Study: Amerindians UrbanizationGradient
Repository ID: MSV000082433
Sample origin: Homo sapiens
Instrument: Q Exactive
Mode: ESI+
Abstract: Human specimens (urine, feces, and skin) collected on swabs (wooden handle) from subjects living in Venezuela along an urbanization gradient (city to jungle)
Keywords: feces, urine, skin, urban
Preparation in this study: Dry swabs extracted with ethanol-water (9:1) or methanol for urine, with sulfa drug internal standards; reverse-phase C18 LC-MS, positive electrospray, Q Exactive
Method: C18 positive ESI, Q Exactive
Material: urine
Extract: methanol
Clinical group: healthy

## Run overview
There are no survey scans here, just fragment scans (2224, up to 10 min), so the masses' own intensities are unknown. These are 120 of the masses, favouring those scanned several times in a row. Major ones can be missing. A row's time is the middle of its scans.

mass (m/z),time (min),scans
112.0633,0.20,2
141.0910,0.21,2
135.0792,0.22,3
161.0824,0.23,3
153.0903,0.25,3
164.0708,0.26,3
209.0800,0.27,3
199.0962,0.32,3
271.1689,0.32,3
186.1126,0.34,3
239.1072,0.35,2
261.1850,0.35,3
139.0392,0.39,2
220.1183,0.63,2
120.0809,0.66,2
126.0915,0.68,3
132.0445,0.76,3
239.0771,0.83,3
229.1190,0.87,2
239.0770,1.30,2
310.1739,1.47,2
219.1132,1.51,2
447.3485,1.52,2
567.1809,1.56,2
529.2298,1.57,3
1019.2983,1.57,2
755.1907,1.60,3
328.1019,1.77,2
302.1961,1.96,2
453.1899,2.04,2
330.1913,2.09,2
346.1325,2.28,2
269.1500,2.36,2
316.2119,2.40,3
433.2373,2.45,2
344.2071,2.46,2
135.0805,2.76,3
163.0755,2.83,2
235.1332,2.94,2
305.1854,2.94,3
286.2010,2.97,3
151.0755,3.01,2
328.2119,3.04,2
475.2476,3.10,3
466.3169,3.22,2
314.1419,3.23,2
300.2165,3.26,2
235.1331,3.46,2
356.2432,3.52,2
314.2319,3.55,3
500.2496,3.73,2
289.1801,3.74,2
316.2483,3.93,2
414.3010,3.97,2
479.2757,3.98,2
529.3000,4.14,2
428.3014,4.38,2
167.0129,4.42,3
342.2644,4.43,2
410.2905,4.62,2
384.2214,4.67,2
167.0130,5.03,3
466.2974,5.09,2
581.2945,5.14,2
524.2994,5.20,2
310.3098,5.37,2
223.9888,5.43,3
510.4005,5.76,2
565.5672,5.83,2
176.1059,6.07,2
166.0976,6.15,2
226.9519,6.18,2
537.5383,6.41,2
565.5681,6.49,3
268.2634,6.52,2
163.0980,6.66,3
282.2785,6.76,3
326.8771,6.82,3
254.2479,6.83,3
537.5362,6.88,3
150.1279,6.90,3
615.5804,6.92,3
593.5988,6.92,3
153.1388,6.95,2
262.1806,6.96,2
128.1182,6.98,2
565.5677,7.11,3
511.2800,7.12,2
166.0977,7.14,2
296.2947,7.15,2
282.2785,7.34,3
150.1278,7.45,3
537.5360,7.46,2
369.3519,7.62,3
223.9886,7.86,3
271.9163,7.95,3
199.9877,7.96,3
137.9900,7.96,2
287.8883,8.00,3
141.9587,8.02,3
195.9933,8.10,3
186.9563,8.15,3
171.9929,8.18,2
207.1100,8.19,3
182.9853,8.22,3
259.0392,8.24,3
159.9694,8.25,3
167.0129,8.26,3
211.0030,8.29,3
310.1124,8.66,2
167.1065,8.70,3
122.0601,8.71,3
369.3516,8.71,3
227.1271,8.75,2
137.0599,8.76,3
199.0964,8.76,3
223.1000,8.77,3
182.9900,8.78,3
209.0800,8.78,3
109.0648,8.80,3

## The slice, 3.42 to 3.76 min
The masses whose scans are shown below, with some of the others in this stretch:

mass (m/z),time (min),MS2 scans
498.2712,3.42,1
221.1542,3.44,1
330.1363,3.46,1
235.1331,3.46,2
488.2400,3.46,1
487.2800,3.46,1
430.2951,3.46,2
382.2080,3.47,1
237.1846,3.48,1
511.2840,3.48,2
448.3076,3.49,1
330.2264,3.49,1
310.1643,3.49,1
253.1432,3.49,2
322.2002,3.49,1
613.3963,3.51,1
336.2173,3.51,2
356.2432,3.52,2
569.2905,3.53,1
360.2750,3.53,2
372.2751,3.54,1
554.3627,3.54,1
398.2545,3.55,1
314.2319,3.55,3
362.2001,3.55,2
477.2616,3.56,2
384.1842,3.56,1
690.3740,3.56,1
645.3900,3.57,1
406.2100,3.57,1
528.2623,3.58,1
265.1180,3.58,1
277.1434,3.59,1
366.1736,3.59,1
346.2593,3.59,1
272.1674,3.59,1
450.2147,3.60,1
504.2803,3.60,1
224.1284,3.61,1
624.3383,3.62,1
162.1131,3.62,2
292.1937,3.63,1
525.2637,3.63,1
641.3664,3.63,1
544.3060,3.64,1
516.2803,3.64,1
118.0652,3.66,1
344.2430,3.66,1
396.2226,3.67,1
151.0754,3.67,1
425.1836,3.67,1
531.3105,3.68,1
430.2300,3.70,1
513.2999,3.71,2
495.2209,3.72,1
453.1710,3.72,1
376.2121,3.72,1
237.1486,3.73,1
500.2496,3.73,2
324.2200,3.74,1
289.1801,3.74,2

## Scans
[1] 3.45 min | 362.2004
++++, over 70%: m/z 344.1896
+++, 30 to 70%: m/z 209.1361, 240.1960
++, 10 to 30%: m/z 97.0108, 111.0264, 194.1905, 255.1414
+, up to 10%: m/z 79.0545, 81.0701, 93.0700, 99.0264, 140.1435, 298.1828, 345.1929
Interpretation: Likely formula C17H31NO5S ([M+H]+, ion C17H32NO5S+). Estimated probability 0.86.
Assigned peaks: 79.0545 C6H7+; 81.0701 C6H9+; 93.0700 C7H9+; 97.0108 C5H5S+; 99.0264 C5H7S+; 111.0264 C6H7S+; 140.1435 C9H18N+; 194.1905 C13H24N+; 209.1361 C13H21S+; 240.1960 C14H26NO2+; 255.1414 C14H23O2S+; 298.1828 C16H28NO2S+; 344.1896 C17H30NO4S+

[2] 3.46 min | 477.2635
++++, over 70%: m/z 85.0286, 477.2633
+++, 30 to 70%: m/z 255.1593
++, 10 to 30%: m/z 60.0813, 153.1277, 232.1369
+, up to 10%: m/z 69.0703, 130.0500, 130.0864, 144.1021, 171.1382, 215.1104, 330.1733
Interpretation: Likely formula C22H40N2O7S ([M+H]+, ion C22H41N2O7S+). Estimated probability 0.84.
Assigned peaks: 60.0813 C3H10N+; 69.0703 C5H9+; 85.0286 C4H5O2+; 130.0500 C5H8NO3+; 130.0864 C6H12NO2+; 144.1021 C7H14NO2+; 153.1277 C10H17O+; 171.1382 C10H19O2+; 215.1104 C11H19O2S+; 232.1369 C11H22NO2S+; 255.1593 C14H23O4+; 477.2633 C22H41N2O7S+ (precursor)
Possible structures for C22H40N2O7S [M+H]+ (probability): CCCCCCCC(CC(=O)OC(CC(=O)[O-])C[N+](C)(C)C)SCC(NC(C)=O)C(=O)O (in silico) 0.13; something else 0.87

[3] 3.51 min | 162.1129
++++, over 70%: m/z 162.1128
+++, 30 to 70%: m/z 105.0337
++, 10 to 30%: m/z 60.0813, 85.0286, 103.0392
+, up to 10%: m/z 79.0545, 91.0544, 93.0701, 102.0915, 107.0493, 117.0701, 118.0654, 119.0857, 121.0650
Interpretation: Ion formula C7H16NO3+; adduct and structure open.

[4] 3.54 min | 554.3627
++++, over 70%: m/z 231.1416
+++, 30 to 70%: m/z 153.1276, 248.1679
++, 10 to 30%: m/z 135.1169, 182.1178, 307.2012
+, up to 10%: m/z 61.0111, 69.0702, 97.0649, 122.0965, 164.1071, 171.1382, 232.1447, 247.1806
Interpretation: Fragments with one fitting formula: 171.1382 C10H19O2+, 153.1276 C10H17O+, 135.1169 C10H15+. No formula scored well. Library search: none.

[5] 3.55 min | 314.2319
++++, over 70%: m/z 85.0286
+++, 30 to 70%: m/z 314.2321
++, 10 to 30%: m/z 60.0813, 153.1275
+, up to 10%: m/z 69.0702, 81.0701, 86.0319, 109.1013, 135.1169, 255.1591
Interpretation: Fragments are those of a acylcarnitine. Mass fits CAR 10:1, C17H31NO4, as [M+H]+.
Assigned peaks: 60.0813 C3H10N+; 69.0702 C5H9+; 81.0701 C6H9+; 85.0286 C4H5O2+; 135.1169 C10H15+; 153.1275 C10H17O+; 255.1591 C14H23O4+; 314.2321 C17H32NO4+ (precursor)

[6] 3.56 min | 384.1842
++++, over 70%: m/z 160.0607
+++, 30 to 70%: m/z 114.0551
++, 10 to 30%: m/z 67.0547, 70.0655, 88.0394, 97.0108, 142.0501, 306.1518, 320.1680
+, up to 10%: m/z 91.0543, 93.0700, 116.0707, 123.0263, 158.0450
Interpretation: Best ion formula, uncertain: C19H30NO5S+. This ion alone may not settle the call. Estimated probability 0.70.
Assigned peaks: 67.0547 C5H7+; 70.0655 C4H8N+; 88.0394 C3H6NO2+; 91.0543 C7H7+; 93.0700 C7H9+; 97.0108 C5H5S+; 114.0551 C5H8NO2+; 116.0707 C5H10NO2+; 123.0263 C7H7S+; 142.0501 C6H8NO3+; 158.0450 C6H8NO4+; 160.0607 C6H10NO4+; 306.1518 C17H24NO2S+; 320.1680 C18H26NO2S+

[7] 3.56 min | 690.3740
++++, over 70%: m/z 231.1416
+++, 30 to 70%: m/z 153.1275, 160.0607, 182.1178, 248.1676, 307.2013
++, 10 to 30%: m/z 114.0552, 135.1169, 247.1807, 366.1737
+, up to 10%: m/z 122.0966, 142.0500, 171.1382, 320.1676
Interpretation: Fragments with one fitting formula: 171.1382 C10H19O2+, 153.1275 C10H17O+, 142.0500 C6H8NO3+, 135.1169 C10H15+, 122.0966 C8H12N+, 114.0552 C5H8NO2+. No formula scored well. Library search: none.

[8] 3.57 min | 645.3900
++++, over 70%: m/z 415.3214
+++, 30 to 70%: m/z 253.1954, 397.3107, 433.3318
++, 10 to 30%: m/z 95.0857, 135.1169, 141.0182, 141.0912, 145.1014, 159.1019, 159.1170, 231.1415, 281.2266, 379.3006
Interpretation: Fragments with one fitting formula: 159.1170 C12H15+, 159.1019 C8H15O3+, 145.1014 C11H13+, 141.0912 C8H13O2+, 135.1169 C10H15+, 95.0857 C7H11+. Tentative formulas, best first: C39H53N2O6+, score 0.18. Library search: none.

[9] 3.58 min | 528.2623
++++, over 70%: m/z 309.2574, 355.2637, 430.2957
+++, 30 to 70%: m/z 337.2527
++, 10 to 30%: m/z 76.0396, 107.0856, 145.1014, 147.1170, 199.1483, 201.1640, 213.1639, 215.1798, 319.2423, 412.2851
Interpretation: Likely formula C26H41NO8S ([M+H]+, ion C26H42NO8S+). Estimated probability 0.83.
Assigned peaks: 76.0396 C2H6NO2+; 107.0856 C8H11+; 145.1014 C11H13+; 147.1170 C11H15+; 199.1483 C15H19+; 201.1640 C15H21+; 213.1639 C16H21+; 215.1798 C16H23+; 309.2574 C23H33+; 319.2423 C24H31+; 337.2527 C24H33O+; 355.2637 C24H35O2+; 430.2957 C26H40NO4+
Possible structures for C26H41NO8S [M+H]+ (probability): CC(CCC(=O)NCC(=O)O)C1CCC2C3CCC4CC(OS(=O)(=O)O)CCC4(C)C3CC(=O)C12C (in silico) 0.12; something else 0.88

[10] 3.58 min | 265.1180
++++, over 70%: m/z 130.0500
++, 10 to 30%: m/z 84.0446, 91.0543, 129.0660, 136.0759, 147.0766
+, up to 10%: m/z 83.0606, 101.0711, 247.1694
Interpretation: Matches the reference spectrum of Phenylacetylglutamine. Formula C13H16N2O4, ion [M+H]+, structure NC(=O)CCC(NC(=O)Cc1ccccc1)C(=O)O.
Assigned peaks: 83.0606 C4H7N2+; 84.0446 C4H6NO+; 91.0543 C7H7+ benzyl/tropylium; 101.0711 C4H9N2O+; 129.0660 C5H9N2O2+; 130.0500 C5H8NO3+ (piece *C(CCC(N)=O)C(=O)O); 136.0759 C8H10NO+ (piece *NC(=O)Cc1ccccc1); 147.0766 C5H11N2O3+ (piece *NC(CCC(N)=O)C(=O)O)

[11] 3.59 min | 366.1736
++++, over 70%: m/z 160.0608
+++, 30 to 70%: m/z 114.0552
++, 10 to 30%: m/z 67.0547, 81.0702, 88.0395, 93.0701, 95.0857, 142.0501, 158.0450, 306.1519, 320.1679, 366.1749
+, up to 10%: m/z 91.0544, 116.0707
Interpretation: Best ion formula, uncertain: C19H28NO4S+. Estimated probability 0.77.
Assigned peaks: 67.0547 C5H7+; 81.0702 C6H9+; 88.0395 C3H6NO2+; 91.0544 C7H7+; 93.0701 C7H9+; 95.0857 C7H11+; 114.0552 C5H8NO2+; 116.0707 C5H10NO2+; 142.0501 C6H8NO3+; 158.0450 C6H8NO4+; 160.0608 C6H10NO4+; 306.1519 C17H24NO2S+; 320.1679 C18H26NO2S+; 366.1749 C19H28NO4S+ (precursor)

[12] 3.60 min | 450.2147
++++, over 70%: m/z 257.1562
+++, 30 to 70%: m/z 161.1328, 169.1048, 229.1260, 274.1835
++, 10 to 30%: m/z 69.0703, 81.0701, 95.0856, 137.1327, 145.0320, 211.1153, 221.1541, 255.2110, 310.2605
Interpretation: Mass differences fit C6H8O6 to 274.1835. Fragments with one fitting formula: 161.1328 C12H17+, 137.1327 C10H17+, 95.0856 C7H11+, 81.0701 C6H9+, 69.0703 C5H9+. Tentative formulas, best first: C20H36NO8S+, score 0.13. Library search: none.

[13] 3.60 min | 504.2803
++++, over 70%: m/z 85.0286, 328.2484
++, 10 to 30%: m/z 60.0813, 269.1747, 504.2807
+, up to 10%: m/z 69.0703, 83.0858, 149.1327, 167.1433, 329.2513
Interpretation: Best ion formula, uncertain: C24H42NO10+. This scan alone may not settle the call. Estimated probability 0.78.
Assigned peaks: 60.0813 C3H10N+; 69.0703 C5H9+; 83.0858 C6H11+; 85.0286 C4H5O2+; 149.1327 C11H17+; 167.1433 C11H19O+; 269.1747 C15H25O4+; 328.2484 C18H34NO4+; 504.2807 C24H42NO10+ (precursor)

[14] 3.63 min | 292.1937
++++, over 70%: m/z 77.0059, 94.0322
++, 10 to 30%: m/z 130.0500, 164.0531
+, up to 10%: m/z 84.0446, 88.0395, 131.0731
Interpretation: Tentative formulas, best first: C14H30NO3S+, score 0.71. If right, neutral C14H29NO3S, [M+H]+. Assuming C14H30NO3S+: fragment formulas: 130.0500 C5H8NO3+, 94.0322 C2H8NOS+, 88.0395 C3H6NO2+, 77.0059 C2H5OS+. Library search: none.

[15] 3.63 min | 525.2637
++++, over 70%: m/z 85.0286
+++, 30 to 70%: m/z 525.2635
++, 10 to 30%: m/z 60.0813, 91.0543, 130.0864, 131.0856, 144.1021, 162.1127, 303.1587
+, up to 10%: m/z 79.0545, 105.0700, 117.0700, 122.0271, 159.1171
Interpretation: Fragments with one fitting formula: 162.1127 C7H16NO3+, 159.1171 C12H15+, 144.1021 C7H14NO2+, 131.0856 C10H11+, 130.0864 C6H12NO2+, 117.0700 C9H9+, 105.0700 C8H9+, 91.0543 C7H7+, 85.0286 C4H5O2+, 79.0545 C6H7+, 60.0813 C3H10N+. Possible markers: 85.0286 (the acylcarnitine marker). Tentative formulas, best first: C26H41N2O7S+, score 0.42. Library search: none.

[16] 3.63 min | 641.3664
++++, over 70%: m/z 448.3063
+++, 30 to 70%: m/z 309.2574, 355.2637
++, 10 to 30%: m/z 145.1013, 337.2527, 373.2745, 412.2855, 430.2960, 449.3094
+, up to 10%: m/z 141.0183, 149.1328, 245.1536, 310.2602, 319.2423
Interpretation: Likely formula C32H49NO11 ([M+NH4]+, ion C32H53N2O11+). Estimated probability 0.98. Likely class: Steroids and steroid derivatives.
Assigned peaks: 141.0183 C6H5O4+; 145.1013 C11H13+; 149.1328 C11H17+; 245.1536 C16H21O2+; 309.2574 C23H33+; 319.2423 C24H31+; 337.2527 C24H33O+; 355.2637 C24H35O2+; 373.2745 C24H37O3+; 412.2855 C26H38NO3+; 430.2960 C26H40NO4+; 448.3063 C26H42NO5+
Possible structures for C32H49NO11 [M+NH4]+ (probability): CC(CCC(=O)NCC(=O)O)C1CCC2C3CCC4CC(OC(=O)C(O)C(O)C(O)C(O)C=O)CCC4(C)C3CC(=O)C12C (in silico) 0.08; CC(CCC(=O)NCC(=O)O)C1CCC2C3CCC4CC(OC5OC(C(=O)O)C(O)C(O)C5O)CCC4(C)C3CC(=O)C12C (in silico) 0.06; something else 0.86

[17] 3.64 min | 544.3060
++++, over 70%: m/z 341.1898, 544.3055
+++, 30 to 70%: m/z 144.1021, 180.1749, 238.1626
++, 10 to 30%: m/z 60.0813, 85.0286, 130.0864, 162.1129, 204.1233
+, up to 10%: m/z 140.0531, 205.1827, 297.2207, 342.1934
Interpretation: Fragments with one fitting formula: 162.1129 C7H16NO3+, 144.1021 C7H14NO2+, 130.0864 C6H12NO2+, 85.0286 C4H5O2+, 60.0813 C3H10N+. Possible markers: 85.0286 (the acylcarnitine marker). Tentative formulas, best first: C26H46N3O7S+, score 0.14. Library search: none.

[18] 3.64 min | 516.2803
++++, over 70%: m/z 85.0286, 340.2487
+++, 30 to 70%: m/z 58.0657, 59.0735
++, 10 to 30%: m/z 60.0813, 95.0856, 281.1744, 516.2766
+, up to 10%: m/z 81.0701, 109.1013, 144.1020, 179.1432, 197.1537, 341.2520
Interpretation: Best ion formula, uncertain: C25H42NO10+. Estimated probability 0.63.
Assigned peaks: 58.0657 C3H8N+; 60.0813 C3H10N+; 81.0701 C6H9+; 85.0286 C4H5O2+; 95.0856 C7H11+; 109.1013 C8H13+; 144.1020 C7H14NO2+; 179.1432 C12H19O+; 197.1537 C12H21O2+; 281.1744 C16H25O4+; 340.2487 C19H34NO4+; 516.2766 C25H42NO10+ (precursor)

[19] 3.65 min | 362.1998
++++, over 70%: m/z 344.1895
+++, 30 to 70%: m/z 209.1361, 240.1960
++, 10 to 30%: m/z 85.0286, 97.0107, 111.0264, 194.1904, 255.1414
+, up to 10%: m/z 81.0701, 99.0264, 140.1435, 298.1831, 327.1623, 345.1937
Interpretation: Likely formula C17H31NO5S ([M+H]+, ion C17H32NO5S+). Estimated probability 0.86.
Assigned peaks: 81.0701 C6H9+; 85.0286 C4H5O2+; 97.0107 C5H5S+; 99.0264 C5H7S+; 111.0264 C6H7S+; 140.1435 C9H18N+; 194.1904 C13H24N+; 209.1361 C13H21S+; 240.1960 C14H26NO2+; 255.1414 C14H23O2S+; 298.1831 C16H28NO2S+; 327.1623 C17H27O4S+; 344.1895 C17H30NO4S+

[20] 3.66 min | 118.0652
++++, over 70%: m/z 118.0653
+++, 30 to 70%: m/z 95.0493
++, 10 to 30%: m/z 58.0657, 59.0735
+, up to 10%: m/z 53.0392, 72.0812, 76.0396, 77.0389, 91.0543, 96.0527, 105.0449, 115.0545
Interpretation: Ion formula C8H8N+; adduct and structure open.

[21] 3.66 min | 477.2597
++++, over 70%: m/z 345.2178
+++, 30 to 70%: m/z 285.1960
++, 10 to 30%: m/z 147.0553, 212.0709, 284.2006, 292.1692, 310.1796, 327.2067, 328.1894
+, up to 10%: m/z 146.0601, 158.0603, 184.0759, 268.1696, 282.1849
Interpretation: Likely formula C25H36N2O7 ([M+H]+, ion C25H37N2O7+). Estimated probability 0.86.
Assigned peaks: 146.0601 C9H8NO+; 147.0553 C8H7N2O+; 158.0603 C10H8NO+; 184.0759 C12H10NO+; 212.0709 C13H10NO2+; 268.1696 C18H22NO+; 282.1849 C19H24NO+; 284.2006 C19H26NO+; 285.1960 C18H25N2O+; 310.1796 C20H24NO2+; 327.2067 C20H27N2O2+; 328.1894 C17H28O6+•; 345.2178 C20H29N2O3+

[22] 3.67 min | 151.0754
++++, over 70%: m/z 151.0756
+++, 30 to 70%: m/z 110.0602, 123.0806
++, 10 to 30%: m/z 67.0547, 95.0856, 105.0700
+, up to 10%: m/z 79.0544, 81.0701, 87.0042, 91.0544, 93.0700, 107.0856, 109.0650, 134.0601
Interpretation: Ion formula C9H11O2+; adduct and structure open. May be an in-source fragment. Estimated probability 1.00.
Assigned peaks: 67.0547 C5H7+; 79.0544 C6H7+; 81.0701 C6H9+; 91.0544 C7H7+; 93.0700 C7H9+; 95.0856 C7H11+; 105.0700 C8H9+; 107.0856 C8H11+; 109.0650 C7H9O+; 123.0806 C8H11O+; 151.0756 C9H11O2+ (precursor)

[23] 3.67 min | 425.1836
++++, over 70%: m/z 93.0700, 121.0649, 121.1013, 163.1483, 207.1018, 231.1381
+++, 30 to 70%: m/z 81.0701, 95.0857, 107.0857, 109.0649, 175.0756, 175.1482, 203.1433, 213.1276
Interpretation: Tentative formulas, best first: C20H30N2O6P+, score 0.57. If right, neutral C20H29N2O6P, [M+H]+. Assuming C20H30N2O6P+: peaks explained: 231.1381 C15H19O2+, 213.1276 C15H17O+, 207.1018 C12H15O3+, 203.1433 C14H19O+, 175.1482 C13H19+, 175.0756 C11H11O2+, 163.1483 C12H19+, 121.1013 C9H13+, 121.0649 C8H9O+, 109.0649 C7H9O+, 107.0857 C8H11+, 95.0857 C7H11+, 93.0700 C7H9+, 81.0701 C6H9+. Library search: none.

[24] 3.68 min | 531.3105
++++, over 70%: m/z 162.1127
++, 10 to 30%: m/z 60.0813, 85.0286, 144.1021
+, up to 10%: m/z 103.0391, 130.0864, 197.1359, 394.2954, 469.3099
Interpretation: Tentative formulas, best first: C26H47N2O7S+, score 0.71. Assuming C26H47N2O7S+: assigned ions: 469.3099 C25H45N2O4S+, 197.1359 C12H21S+, 162.1127 C7H16NO3+, 144.1021 C7H14NO2+, 130.0864 C6H12NO2+, 103.0391 C4H7O3+, 85.0286 C4H5O2+, 60.0813 C3H10N+. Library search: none.

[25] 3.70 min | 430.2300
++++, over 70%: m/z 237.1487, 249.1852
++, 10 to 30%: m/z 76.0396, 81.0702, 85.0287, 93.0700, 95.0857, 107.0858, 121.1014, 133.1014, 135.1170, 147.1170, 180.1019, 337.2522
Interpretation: Fragments with one fitting formula: 147.1170 C11H15+, 135.1170 C10H15+, 133.1014 C10H13+, 121.1014 C9H13+, 107.0858 C8H11+, 95.0857 C7H11+, 93.0700 C7H9+, 85.0287 C4H5O2+, 81.0702 C6H9+, 76.0396 C2H6NO2+. Tentative formulas, best first: C17H36NO11+, score 0.20. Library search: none.

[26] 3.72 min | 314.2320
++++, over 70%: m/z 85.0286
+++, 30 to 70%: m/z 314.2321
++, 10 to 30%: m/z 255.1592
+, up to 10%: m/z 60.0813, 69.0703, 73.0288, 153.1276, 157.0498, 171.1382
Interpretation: [M]+ of CAR 10:1, C17H32NO4; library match, given at the level the spectrum supports.
Assigned peaks: 60.0813 C3H10N+; 85.0286 C4H5O2+; 153.1276 C10H17O+; 255.1592 C14H23O4+; 314.2321 C17H32NO4+ (precursor)

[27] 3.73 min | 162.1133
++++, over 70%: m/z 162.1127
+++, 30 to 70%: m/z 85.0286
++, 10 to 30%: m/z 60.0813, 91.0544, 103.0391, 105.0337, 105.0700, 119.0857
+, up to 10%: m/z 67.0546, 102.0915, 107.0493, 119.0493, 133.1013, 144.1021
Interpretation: Ion formula C7H16NO3+; adduct and structure open. Estimated probability 0.93.
Assigned peaks: 60.0813 C3H10N+; 67.0546 C5H7+; 85.0286 C4H5O2+; 91.0544 C7H7+; 102.0915 C5H12NO+; 103.0391 C4H7O3+; 144.1021 C7H14NO2+; 162.1127 C7H16NO3+ (precursor)

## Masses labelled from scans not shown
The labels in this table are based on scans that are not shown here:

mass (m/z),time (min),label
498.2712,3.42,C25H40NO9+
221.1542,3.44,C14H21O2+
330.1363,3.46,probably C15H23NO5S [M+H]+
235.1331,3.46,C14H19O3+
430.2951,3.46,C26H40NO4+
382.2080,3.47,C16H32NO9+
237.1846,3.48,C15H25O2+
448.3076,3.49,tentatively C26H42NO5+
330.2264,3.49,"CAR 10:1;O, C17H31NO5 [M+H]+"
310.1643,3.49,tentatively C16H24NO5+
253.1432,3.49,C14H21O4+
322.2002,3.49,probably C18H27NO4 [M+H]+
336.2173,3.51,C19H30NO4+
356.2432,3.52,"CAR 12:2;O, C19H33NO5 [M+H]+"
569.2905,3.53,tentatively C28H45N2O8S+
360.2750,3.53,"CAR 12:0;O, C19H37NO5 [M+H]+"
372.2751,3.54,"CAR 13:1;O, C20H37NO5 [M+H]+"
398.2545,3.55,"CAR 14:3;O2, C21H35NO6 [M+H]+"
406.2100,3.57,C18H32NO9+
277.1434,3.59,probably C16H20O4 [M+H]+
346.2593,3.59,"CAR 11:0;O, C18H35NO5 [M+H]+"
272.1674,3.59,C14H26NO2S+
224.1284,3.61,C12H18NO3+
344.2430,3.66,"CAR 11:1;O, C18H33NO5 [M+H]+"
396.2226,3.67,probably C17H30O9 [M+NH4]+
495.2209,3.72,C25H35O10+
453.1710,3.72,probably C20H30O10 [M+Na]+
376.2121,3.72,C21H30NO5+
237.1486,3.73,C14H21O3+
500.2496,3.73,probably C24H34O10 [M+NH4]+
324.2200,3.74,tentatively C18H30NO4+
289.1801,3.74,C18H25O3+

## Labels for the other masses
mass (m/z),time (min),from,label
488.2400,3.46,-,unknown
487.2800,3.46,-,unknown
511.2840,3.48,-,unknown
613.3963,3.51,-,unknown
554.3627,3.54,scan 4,unknown
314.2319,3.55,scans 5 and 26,"CAR 10:1, C17H31NO4 [M+H]+"
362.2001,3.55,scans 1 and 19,probably C17H31NO5S [M+H]+
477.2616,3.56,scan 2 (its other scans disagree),probably C22H40N2O7S [M+H]+
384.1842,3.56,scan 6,tentatively C19H30NO5S+
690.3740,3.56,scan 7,unknown
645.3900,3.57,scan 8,unknown
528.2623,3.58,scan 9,probably C26H41NO8S [M+H]+
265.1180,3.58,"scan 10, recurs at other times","putatively Phenylacetylglutamine, C13H16N2O4 [M+H]+ (perhaps background, or a peak's tail)"
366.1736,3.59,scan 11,tentatively C19H28NO4S+
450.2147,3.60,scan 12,unknown
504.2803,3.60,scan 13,tentatively C24H42NO10+
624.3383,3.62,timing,probably [M+H]+ of the molecule that gives 641.3664 (C32H49NO11)
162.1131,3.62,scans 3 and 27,probably C7H16NO3+
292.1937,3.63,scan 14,unknown
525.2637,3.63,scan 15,unknown
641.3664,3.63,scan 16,probably C32H49NO11 [M+NH4]+
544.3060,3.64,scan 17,unknown
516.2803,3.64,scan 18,tentatively C25H42NO10+
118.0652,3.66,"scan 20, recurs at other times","probably C8H8N+ (perhaps background, or a peak's tail)"
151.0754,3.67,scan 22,C9H11O2+
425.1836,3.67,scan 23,unknown
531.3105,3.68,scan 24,unknown
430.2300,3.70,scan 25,unknown
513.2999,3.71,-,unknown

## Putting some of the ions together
- At 3.63 min, 2 masses probably come from one molecule, C32H49NO11: 641.3664 [M+NH4]+ and 624.3383 [M+H]+.